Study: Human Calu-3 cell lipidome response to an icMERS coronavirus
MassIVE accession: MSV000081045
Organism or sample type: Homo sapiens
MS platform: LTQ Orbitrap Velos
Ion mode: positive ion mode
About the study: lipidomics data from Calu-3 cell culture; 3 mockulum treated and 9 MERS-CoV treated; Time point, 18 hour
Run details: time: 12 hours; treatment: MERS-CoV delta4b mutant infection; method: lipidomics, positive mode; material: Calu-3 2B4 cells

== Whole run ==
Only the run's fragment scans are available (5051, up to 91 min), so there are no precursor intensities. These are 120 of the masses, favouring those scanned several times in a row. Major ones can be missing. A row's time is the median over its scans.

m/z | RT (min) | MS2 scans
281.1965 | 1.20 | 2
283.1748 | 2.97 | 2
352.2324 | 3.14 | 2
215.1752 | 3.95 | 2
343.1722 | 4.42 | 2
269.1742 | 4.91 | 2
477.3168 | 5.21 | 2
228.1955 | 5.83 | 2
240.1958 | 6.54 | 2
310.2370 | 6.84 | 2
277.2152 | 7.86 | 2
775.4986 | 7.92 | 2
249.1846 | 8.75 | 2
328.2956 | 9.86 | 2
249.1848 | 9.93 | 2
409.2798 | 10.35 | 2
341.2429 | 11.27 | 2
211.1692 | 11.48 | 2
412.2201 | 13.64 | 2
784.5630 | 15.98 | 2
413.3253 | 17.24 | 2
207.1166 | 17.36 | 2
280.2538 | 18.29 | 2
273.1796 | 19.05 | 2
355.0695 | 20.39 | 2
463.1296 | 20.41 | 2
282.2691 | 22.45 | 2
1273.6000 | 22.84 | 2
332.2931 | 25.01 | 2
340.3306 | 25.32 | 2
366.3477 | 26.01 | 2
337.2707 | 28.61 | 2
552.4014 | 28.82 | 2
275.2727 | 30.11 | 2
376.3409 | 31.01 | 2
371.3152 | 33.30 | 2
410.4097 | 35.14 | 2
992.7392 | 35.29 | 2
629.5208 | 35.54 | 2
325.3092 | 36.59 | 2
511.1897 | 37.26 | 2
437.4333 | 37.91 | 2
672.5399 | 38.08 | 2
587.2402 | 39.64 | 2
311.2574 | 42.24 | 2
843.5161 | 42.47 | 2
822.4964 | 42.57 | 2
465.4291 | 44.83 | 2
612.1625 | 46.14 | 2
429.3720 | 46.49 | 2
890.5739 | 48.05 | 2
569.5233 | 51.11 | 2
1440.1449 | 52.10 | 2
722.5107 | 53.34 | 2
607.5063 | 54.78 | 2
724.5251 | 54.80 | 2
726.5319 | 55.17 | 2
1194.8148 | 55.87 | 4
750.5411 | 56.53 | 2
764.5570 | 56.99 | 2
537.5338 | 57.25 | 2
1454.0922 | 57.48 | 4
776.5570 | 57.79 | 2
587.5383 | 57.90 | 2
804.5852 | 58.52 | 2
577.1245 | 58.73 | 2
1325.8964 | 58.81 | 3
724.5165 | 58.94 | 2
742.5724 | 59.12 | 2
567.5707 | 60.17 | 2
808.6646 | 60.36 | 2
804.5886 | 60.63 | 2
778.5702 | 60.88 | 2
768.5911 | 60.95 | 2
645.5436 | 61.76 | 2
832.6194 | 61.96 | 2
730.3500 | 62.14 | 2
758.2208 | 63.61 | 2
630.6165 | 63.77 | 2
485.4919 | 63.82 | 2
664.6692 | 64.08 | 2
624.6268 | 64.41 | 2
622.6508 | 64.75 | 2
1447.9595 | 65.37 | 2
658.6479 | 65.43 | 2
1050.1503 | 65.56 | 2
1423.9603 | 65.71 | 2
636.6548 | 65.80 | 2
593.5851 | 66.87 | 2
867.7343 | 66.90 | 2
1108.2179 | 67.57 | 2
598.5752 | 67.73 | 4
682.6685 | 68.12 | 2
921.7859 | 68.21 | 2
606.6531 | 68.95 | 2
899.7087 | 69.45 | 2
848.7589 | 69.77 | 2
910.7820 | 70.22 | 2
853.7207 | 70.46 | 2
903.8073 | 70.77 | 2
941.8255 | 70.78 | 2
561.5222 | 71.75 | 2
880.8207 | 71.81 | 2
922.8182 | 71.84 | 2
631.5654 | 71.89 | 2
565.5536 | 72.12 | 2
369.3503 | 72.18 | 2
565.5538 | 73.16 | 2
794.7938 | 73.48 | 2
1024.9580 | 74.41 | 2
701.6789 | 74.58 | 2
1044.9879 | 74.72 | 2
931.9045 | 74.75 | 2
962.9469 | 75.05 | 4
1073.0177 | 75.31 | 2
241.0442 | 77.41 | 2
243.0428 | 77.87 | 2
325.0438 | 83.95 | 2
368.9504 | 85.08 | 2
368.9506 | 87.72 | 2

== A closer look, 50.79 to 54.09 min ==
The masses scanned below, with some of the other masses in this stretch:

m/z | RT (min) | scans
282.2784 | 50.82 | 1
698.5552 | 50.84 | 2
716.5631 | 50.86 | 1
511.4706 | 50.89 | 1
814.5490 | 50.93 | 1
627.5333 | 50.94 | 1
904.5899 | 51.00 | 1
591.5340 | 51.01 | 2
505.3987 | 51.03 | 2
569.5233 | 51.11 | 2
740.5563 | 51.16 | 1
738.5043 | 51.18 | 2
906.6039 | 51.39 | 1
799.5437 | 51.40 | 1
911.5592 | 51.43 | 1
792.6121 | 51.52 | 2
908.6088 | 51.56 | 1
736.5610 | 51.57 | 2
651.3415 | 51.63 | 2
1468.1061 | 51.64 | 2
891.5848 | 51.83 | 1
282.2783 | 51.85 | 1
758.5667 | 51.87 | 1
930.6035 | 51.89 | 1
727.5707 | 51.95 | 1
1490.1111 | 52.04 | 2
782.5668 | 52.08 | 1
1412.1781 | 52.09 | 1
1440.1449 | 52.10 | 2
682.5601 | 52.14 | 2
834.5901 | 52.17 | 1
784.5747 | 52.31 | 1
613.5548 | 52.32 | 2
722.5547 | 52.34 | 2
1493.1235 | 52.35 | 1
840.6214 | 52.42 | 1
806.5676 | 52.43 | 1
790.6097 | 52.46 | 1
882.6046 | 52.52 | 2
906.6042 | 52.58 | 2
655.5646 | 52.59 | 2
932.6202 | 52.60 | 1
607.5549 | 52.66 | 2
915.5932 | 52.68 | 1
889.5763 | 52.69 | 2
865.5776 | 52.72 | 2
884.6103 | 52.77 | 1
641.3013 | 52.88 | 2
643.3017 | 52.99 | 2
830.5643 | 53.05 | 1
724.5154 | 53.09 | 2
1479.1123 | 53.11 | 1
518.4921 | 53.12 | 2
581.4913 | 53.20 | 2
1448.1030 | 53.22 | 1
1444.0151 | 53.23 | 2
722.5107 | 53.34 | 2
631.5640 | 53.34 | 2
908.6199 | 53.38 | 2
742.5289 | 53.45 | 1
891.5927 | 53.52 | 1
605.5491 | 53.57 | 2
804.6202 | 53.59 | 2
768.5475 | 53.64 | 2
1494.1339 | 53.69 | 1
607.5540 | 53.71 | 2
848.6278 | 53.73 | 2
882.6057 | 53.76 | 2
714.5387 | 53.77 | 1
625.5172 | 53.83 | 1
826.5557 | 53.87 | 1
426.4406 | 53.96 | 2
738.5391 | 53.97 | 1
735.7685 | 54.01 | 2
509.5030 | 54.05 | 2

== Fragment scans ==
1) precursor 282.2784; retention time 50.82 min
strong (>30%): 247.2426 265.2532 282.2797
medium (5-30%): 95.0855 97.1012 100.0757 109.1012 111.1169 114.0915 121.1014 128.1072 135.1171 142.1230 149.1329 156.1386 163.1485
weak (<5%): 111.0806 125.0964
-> C18H35NO, seen as [M+H]+: FA 18:1 amide. Double-bond position and branching are not determined. Belongs to fatty acid amide.
Assigned peaks:
  m/z 95.0855 C7H11+
  m/z 97.1012 C7H13+
  m/z 100.0757 C5H10NO+
  m/z 109.1012 C8H13+
  m/z 111.0806 C7H11O+
  m/z 111.1169 C8H15+
  m/z 114.0915 C6H12NO+
  m/z 121.1014 C9H13+
  m/z 125.0964 C8H13O+
  m/z 128.1072 C7H14NO+
  m/z 135.1171 C10H15+
  m/z 142.1230 C8H16NO+
  m/z 149.1329 C11H17+
  m/z 156.1386 C9H18NO+
  m/z 247.2426 C18H31+ loss of H2O + NH3
  m/z 265.2532 C18H33O+ loss of NH3
  m/z 282.2797 precursor

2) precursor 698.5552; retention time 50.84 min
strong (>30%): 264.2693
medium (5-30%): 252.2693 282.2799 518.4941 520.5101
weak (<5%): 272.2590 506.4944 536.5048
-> hexosylceramide; HexCer 18:1;O2/16:1; C40H75NO8; [M+H]+.
Assigned peaks:
  m/z 252.2693 C17H34N+
  m/z 264.2693 C18H34N+
  m/z 272.2590 C16H34NO2+
  m/z 282.2799 C18H36NO+
  m/z 506.4944 C33H64NO2+
  m/z 518.4941 C34H64NO2+
  m/z 520.5101 C34H66NO2+
  m/z 536.5048 C34H66NO3+

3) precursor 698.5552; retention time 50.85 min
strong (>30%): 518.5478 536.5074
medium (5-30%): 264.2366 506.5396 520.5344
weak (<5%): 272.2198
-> Ion formula C40H76NO8+; adduct and structure open. A better scan would help confirm this.

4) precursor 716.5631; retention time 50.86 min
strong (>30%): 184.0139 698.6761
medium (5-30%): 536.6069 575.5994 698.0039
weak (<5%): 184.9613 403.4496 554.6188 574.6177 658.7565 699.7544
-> Ion formula probably C40H78NO9+. A better scan would help confirm this. Much of the strong signal is not assigned to this ion.

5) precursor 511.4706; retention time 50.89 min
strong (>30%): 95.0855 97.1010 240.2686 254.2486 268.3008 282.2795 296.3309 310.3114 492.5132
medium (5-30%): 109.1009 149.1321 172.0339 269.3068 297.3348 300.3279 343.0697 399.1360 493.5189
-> Ion formula probably C32H63O4+. A better scan would help confirm this.

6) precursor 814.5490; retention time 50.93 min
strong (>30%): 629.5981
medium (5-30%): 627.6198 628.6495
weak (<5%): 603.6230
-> Ion formula probably C44H79NO10P+. The selected precursor is its M+2 isotope peak.

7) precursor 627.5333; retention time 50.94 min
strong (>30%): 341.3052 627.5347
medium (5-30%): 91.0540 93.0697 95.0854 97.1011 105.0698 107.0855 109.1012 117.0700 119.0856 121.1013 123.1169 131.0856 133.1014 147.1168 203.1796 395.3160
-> Ion formula probably C41H71O4+.
Assigned peaks:
  m/z 91.0540 C7H7+
  m/z 93.0697 C7H9+
  m/z 95.0854 C7H11+
  m/z 97.1011 C7H13+
  m/z 105.0698 C8H9+
  m/z 107.0855 C8H11+
  m/z 109.1012 C8H13+
  m/z 117.0700 C9H9+
  m/z 119.0856 C9H11+
  m/z 121.1013 C9H13+
  m/z 123.1169 C9H15+
  m/z 131.0856 C10H11+
  m/z 133.1014 C10H13+
  m/z 147.1168 C11H15+
  m/z 203.1796 C15H23+
  m/z 341.3052 C21H41O3+
  m/z 395.3160 C24H43O4+
  m/z 627.5347 precursor

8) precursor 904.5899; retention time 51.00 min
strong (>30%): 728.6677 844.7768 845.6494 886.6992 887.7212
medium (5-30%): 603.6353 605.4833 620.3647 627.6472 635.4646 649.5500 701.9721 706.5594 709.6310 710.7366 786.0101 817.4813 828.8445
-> Ion formula probably C47H87NO13P+. Much of the strong signal is not assigned to this ion.

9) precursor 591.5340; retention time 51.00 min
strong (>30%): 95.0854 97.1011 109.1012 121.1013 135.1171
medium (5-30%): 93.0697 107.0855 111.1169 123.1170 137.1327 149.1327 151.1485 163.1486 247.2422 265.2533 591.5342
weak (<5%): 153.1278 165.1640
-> Ion formula C38H71O4+; adduct and structure open. Likely class: Glycerolipids.
Assigned peaks:
  m/z 93.0697 C7H9+
  m/z 95.0854 C7H11+
  m/z 97.1011 C7H13+
  m/z 107.0855 C8H11+
  m/z 109.1012 C8H13+
  m/z 111.1169 C8H15+
  m/z 121.1013 C9H13+
  m/z 123.1170 C9H15+
  m/z 135.1171 C10H15+
  m/z 137.1327 C10H17+
  m/z 149.1327 C11H17+
  m/z 151.1485 C11H19+
  m/z 163.1486 C12H19+
  m/z 247.2422 C18H31+
  m/z 265.2533 C18H33O+
  m/z 591.5342 precursor

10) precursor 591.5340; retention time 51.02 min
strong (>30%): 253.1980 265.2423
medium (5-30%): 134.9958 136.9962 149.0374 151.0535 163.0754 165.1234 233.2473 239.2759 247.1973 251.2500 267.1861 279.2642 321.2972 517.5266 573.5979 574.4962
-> Ion formula C38H71O4+; adduct and structure open. A better scan would help confirm this. Much of the strong signal is not assigned to this ion.

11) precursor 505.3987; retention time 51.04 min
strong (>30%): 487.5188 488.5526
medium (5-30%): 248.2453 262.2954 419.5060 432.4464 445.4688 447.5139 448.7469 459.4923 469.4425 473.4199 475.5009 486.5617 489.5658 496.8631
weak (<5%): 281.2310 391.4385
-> Ion formula C30H53N2O4+; adduct and structure open. A better scan would help confirm this. Much of the strong signal is not assigned to this ion.

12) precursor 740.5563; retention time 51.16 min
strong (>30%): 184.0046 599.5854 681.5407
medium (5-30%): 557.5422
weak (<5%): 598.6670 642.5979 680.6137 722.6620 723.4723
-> Ion formula probably C42H79NO7P+. A better scan would help confirm this.

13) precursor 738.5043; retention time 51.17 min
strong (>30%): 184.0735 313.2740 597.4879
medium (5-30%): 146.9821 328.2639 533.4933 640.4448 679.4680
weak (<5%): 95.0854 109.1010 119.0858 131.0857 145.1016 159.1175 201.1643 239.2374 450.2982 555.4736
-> Ion formula C41H73NO8P+; adduct and structure open. Likely class: Glycerophospholipids.
Assigned peaks:
  m/z 95.0854 C7H11+
  m/z 184.0735 C5H15NO4P+
  m/z 313.2740 C19H37O3+
  m/z 328.2639 C22H34NO+
  m/z 533.4933 C35H65O3+
  m/z 597.4879 C39H65O4+

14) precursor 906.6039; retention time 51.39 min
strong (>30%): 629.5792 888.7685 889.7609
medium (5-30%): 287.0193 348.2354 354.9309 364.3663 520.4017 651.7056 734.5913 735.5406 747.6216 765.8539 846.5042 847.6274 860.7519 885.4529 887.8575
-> Ion formula probably C47H89NO13P+. Much of the strong signal is not assigned to this ion.

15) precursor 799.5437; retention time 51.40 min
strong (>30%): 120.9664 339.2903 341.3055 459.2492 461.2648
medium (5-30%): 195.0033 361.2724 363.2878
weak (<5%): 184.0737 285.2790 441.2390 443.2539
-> Ion formula probably C42H81NaO10P+.
Assigned peaks:
  m/z 195.0033 C3H9NaO6P+
  m/z 339.2903 C21H39O3+
  m/z 341.3055 C21H41O3+
  m/z 361.2724 C21H38NaO3+
  m/z 363.2878 C21H40NaO3+
  m/z 459.2492 C21H41NaO7P+
  m/z 461.2648 C21H43NaO7P+

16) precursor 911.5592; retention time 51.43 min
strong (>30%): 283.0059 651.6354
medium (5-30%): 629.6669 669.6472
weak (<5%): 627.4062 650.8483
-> Ion formula C47H85NaO13P+; adduct and structure open. A better scan would help confirm this.

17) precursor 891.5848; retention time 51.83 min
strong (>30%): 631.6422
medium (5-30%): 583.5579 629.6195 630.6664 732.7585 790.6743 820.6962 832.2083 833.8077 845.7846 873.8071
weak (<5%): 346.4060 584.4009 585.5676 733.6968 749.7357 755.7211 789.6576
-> Tentatively the lipid PI 38:3 (C47H85O13P, [M+H]+). The selected precursor is its M+2 isotope peak.

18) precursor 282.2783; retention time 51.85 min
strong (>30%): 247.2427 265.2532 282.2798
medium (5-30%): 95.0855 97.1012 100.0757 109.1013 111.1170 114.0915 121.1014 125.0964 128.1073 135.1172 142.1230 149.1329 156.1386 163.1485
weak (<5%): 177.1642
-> Tentatively the lipid FA 18:1 amide (C18H35NO, [M+H]+).
Assigned peaks:
  m/z 95.0855 C7H11+
  m/z 97.1012 C7H13+
  m/z 100.0757 C5H10NO+
  m/z 109.1013 C8H13+
  m/z 111.1170 C8H15+
  m/z 114.0915 C6H12NO+
  m/z 121.1014 C9H13+
  m/z 125.0964 C8H13O+
  m/z 128.1073 C7H14NO+
  m/z 135.1172 C10H15+
  m/z 142.1230 C8H16NO+
  m/z 149.1329 C11H17+
  m/z 156.1386 C9H18NO+
  m/z 247.2427 C18H31+ loss of H2O + NH3
  m/z 265.2532 C18H33O+ loss of NH3
  m/z 282.2798 precursor

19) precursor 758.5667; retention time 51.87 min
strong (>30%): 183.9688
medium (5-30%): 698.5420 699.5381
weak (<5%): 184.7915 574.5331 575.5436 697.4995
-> Ion formula C42H81NO8P+; adduct and structure open. A better scan would help confirm this. Much of the strong signal is not assigned to this ion.

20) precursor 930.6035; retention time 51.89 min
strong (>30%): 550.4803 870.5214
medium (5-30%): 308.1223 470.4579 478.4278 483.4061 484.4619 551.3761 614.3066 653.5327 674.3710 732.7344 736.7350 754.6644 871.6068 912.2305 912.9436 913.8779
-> Ion formula probably C49H89NO13P+. A better scan would help confirm this.

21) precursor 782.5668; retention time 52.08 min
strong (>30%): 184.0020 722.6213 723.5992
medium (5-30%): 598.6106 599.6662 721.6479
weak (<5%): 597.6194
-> Ion formula probably C44H81NO8P+. A better scan would help confirm this.

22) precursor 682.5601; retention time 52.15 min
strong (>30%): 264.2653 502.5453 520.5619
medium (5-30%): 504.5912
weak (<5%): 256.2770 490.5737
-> Ion formula probably C40H76NO7+. A better scan would help confirm this.

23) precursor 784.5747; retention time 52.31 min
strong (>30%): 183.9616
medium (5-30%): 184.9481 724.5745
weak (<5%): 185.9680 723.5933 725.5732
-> Ion formula probably C44H81NO8P+. The selected precursor is its M+2 isotope peak.

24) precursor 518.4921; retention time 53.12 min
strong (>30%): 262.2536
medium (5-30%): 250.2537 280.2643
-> Ion formula C34H64NO2+; adduct and structure open.
Assigned peaks:
  m/z 250.2537 C17H32N+
  m/z 262.2536 C18H32N+
  m/z 280.2643 C18H34NO+

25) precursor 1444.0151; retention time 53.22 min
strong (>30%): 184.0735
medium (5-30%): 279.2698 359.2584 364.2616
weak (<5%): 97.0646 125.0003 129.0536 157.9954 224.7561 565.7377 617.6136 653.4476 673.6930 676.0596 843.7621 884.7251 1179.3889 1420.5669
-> [2M+H]+ of PE O-36:6, C41H72NO7P. Another ion of the same compound would help confirm this.
Assigned peaks:
  m/z 184.0735 C5H15NO4P+
  m/z 279.2698 C19H35O+
  m/z 364.2616 C18H39NO4P+

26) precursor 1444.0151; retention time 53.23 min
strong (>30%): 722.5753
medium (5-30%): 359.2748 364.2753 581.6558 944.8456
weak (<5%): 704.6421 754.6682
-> Ion formula C82H145N2O14P2+; adduct and structure open. Another ion of the same compound would help confirm this. Much of the strong signal is not assigned to this ion.

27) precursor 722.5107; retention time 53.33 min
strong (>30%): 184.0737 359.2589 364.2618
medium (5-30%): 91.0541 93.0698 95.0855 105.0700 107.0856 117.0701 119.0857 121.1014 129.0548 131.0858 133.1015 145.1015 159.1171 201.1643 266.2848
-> Ion formula C41H73NO7P+; adduct and structure open. Likely class: Glycerophospholipids.
Assigned peaks:
  m/z 91.0541 C7H7+
  m/z 93.0698 C7H9+
  m/z 95.0855 C7H11+
  m/z 105.0700 C8H9+
  m/z 107.0856 C8H11+
  m/z 117.0701 C9H9+
  m/z 119.0857 C9H11+
  m/z 121.1014 C9H13+
  m/z 129.0548 C6H9O3+
  m/z 131.0858 C10H11+
  m/z 133.1015 C10H13+
  m/z 145.1015 C11H13+
  m/z 159.1171 C12H15+
  m/z 184.0737 C5H15NO4P+
  m/z 201.1643 C15H21+
  m/z 266.2848 C18H36N+
  m/z 359.2589 C23H35O3+
  m/z 364.2618 C18H39NO4P+

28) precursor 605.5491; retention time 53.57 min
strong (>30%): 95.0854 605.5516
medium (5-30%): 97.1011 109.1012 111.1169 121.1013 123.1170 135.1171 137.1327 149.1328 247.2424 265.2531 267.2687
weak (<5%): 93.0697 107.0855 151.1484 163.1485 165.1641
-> Ion formula C39H73O4+; adduct and structure open. Likely class: Glycerolipids.
Assigned peaks:
  m/z 93.0697 C7H9+
  m/z 95.0854 C7H11+
  m/z 97.1011 C7H13+
  m/z 107.0855 C8H11+
  m/z 109.1012 C8H13+
  m/z 111.1169 C8H15+
  m/z 121.1013 C9H13+
  m/z 123.1170 C9H15+
  m/z 135.1171 C10H15+
  m/z 137.1327 C10H17+
  m/z 149.1328 C11H17+
  m/z 151.1484 C11H19+
  m/z 163.1485 C12H19+
  m/z 165.1641 C12H21+
  m/z 247.2424 C18H31+
  m/z 265.2531 C18H33O+
  m/z 267.2687 C18H35O+
  m/z 605.5516 precursor

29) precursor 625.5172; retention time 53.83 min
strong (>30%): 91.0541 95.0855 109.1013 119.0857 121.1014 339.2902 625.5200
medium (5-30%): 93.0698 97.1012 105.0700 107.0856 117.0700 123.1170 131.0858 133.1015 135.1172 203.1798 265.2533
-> Ion formula probably C41H69O4+.
Assigned peaks:
  m/z 91.0541 C7H7+
  m/z 93.0698 C7H9+
  m/z 95.0855 C7H11+
  m/z 97.1012 C7H13+
  m/z 105.0700 C8H9+
  m/z 107.0856 C8H11+
  m/z 109.1013 C8H13+
  m/z 117.0700 C9H9+
  m/z 119.0857 C9H11+
  m/z 121.1014 C9H13+
  m/z 123.1170 C9H15+
  m/z 131.0858 C10H11+
  m/z 133.1015 C10H13+
  m/z 135.1172 C10H15+
  m/z 203.1798 C15H23+
  m/z 265.2533 C18H33O+
  m/z 339.2902 C21H39O3+
  m/z 625.5200 precursor

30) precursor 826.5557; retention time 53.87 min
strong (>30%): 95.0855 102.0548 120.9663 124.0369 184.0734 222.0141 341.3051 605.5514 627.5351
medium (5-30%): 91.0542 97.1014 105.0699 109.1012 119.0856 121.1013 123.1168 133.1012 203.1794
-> C45H81NO10P+; most likely C45H80NO10P as [M+H]+. No structure assigned. Likely class: Glycerophospholipids. A better scan would help confirm this.
Ranked candidates for C45H80NO10P [M+H]+:
  CCCCCC=CCC=CCC=CCC=CCCCC(=O)OC(COC(=O)CCCCCCCCCCCCCCCCC)COP(=O)(O)OCCNCC(=O)O: 0.20
  other: 0.80
Assigned peaks:
  m/z 91.0542 C7H7+
  m/z 95.0855 C7H11+
  m/z 97.1014 C7H13+
  m/z 102.0548 C4H8NO2+
  m/z 105.0699 C8H9+
  m/z 109.1012 C8H13+
  m/z 119.0856 C9H11+
  m/z 121.1013 C9H13+
  m/z 123.1168 C9H15+
  m/z 133.1012 C10H13+
  m/z 184.0734 C5H15NO4P+
  m/z 203.1794 C15H23+
  m/z 341.3051 C21H41O3+
  m/z 605.5514 C39H73O4+
  m/z 627.5351 C41H71O4+

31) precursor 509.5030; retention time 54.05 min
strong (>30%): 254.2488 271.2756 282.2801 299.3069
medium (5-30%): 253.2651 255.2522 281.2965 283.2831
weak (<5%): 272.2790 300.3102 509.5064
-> C32H65N2O2+; most likely C32H64N2O2 as [M+H]+. No structure assigned. Likely class: Fatty Acyls.
Ranked candidates for C32H64N2O2 [M+H]+:
  N-[2-(tetradecanoylamino)ethyl]hexadecanamide, CCCCCCCCCCCCCCCC(=O)NCCNC(=O)CCCCCCCCCCCCC: 0.50
  other: 0.50
Assigned peaks:
  m/z 253.2651 C16H33N2+
  m/z 254.2488 C16H32NO+
  m/z 271.2756 C16H35N2O+
  m/z 281.2965 C18H37N2+
  m/z 282.2801 C18H36NO+
  m/z 299.3069 C18H39N2O+
  m/z 509.5064 precursor

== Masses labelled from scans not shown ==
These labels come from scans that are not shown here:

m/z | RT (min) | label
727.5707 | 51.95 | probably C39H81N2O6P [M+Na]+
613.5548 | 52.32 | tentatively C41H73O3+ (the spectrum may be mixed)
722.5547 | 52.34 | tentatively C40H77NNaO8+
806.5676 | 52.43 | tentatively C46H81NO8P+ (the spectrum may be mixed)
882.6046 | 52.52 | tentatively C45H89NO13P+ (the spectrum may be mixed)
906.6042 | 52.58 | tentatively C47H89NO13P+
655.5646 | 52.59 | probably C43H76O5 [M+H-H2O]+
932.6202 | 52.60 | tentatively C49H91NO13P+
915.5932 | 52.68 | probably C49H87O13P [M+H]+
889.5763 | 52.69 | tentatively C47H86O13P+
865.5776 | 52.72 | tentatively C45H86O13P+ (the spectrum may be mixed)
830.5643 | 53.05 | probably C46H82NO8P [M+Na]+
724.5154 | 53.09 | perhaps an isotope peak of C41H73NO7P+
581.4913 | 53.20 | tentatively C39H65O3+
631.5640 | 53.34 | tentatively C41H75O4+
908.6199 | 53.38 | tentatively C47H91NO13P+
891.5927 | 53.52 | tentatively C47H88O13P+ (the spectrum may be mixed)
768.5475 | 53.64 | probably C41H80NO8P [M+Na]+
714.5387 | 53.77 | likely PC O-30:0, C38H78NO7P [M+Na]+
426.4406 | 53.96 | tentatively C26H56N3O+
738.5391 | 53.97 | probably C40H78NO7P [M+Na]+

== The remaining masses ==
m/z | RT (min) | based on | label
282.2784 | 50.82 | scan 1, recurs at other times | putatively FA 18:1 amide, C18H35NO [M+H]+, usually a lab contaminant (perhaps background, or a peak's tail)
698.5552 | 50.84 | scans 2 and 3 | HexCer 18:1;O2/16:1, C40H75NO8 [M+H]+
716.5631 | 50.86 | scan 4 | tentatively C40H78NO9+ (the spectrum may be mixed)
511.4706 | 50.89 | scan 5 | tentatively C32H63O4+
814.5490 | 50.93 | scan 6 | perhaps an isotope peak of C44H79NO10P+
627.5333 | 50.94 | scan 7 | tentatively C41H71O4+
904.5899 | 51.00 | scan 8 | tentatively C47H87NO13P+ (the spectrum may be mixed)
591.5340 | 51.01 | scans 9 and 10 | C38H71O4+
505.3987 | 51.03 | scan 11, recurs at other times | probably C30H53N2O4+ (the spectrum may be mixed) (perhaps background, or a peak's tail)
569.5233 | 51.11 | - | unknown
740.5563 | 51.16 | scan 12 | tentatively C42H79NO7P+
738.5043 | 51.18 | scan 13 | C41H73NO8P+
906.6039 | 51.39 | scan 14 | tentatively C47H89NO13P+ (the spectrum may be mixed)
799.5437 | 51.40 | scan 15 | tentatively C42H81NaO10P+
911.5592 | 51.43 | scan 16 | probably C47H85NaO13P+
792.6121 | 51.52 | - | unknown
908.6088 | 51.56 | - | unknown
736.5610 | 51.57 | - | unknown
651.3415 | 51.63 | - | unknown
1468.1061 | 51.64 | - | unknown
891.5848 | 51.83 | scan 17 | perhaps an isotope peak of C47H86O13P+
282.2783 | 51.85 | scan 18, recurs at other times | tentatively FA 18:1 amide, C18H35NO [M+H]+, usually a lab contaminant (perhaps background, or a peak's tail)
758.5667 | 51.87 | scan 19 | probably C42H81NO8P+ (the spectrum may be mixed)
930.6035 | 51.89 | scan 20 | tentatively C49H89NO13P+
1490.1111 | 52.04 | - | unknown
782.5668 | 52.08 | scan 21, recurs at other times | tentatively C44H81NO8P+ (perhaps background, or a peak's tail)
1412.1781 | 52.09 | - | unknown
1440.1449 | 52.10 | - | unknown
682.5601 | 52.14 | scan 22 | tentatively C40H76NO7+
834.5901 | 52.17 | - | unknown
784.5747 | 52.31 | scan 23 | perhaps an isotope peak of C44H81NO8P+
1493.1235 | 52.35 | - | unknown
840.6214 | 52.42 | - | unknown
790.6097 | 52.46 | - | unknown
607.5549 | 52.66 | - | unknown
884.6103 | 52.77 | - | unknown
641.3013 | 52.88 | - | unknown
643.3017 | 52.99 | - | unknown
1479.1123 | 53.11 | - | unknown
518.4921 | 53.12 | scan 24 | C34H64NO2+
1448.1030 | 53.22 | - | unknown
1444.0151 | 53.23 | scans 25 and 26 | likely PE O-36:6, C41H72NO7P [2M+H]+
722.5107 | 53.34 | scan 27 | C41H73NO7P+
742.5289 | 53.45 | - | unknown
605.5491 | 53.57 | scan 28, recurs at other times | C39H73O4+ (perhaps background, or a peak's tail)
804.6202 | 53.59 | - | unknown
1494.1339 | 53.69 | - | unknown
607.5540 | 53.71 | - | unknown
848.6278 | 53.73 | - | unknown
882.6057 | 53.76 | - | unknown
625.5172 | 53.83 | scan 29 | tentatively C41H69O4+
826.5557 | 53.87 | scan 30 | probably C45H80NO10P [M+H]+
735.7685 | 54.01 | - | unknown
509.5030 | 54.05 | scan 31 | probably C32H64N2O2 [M+H]+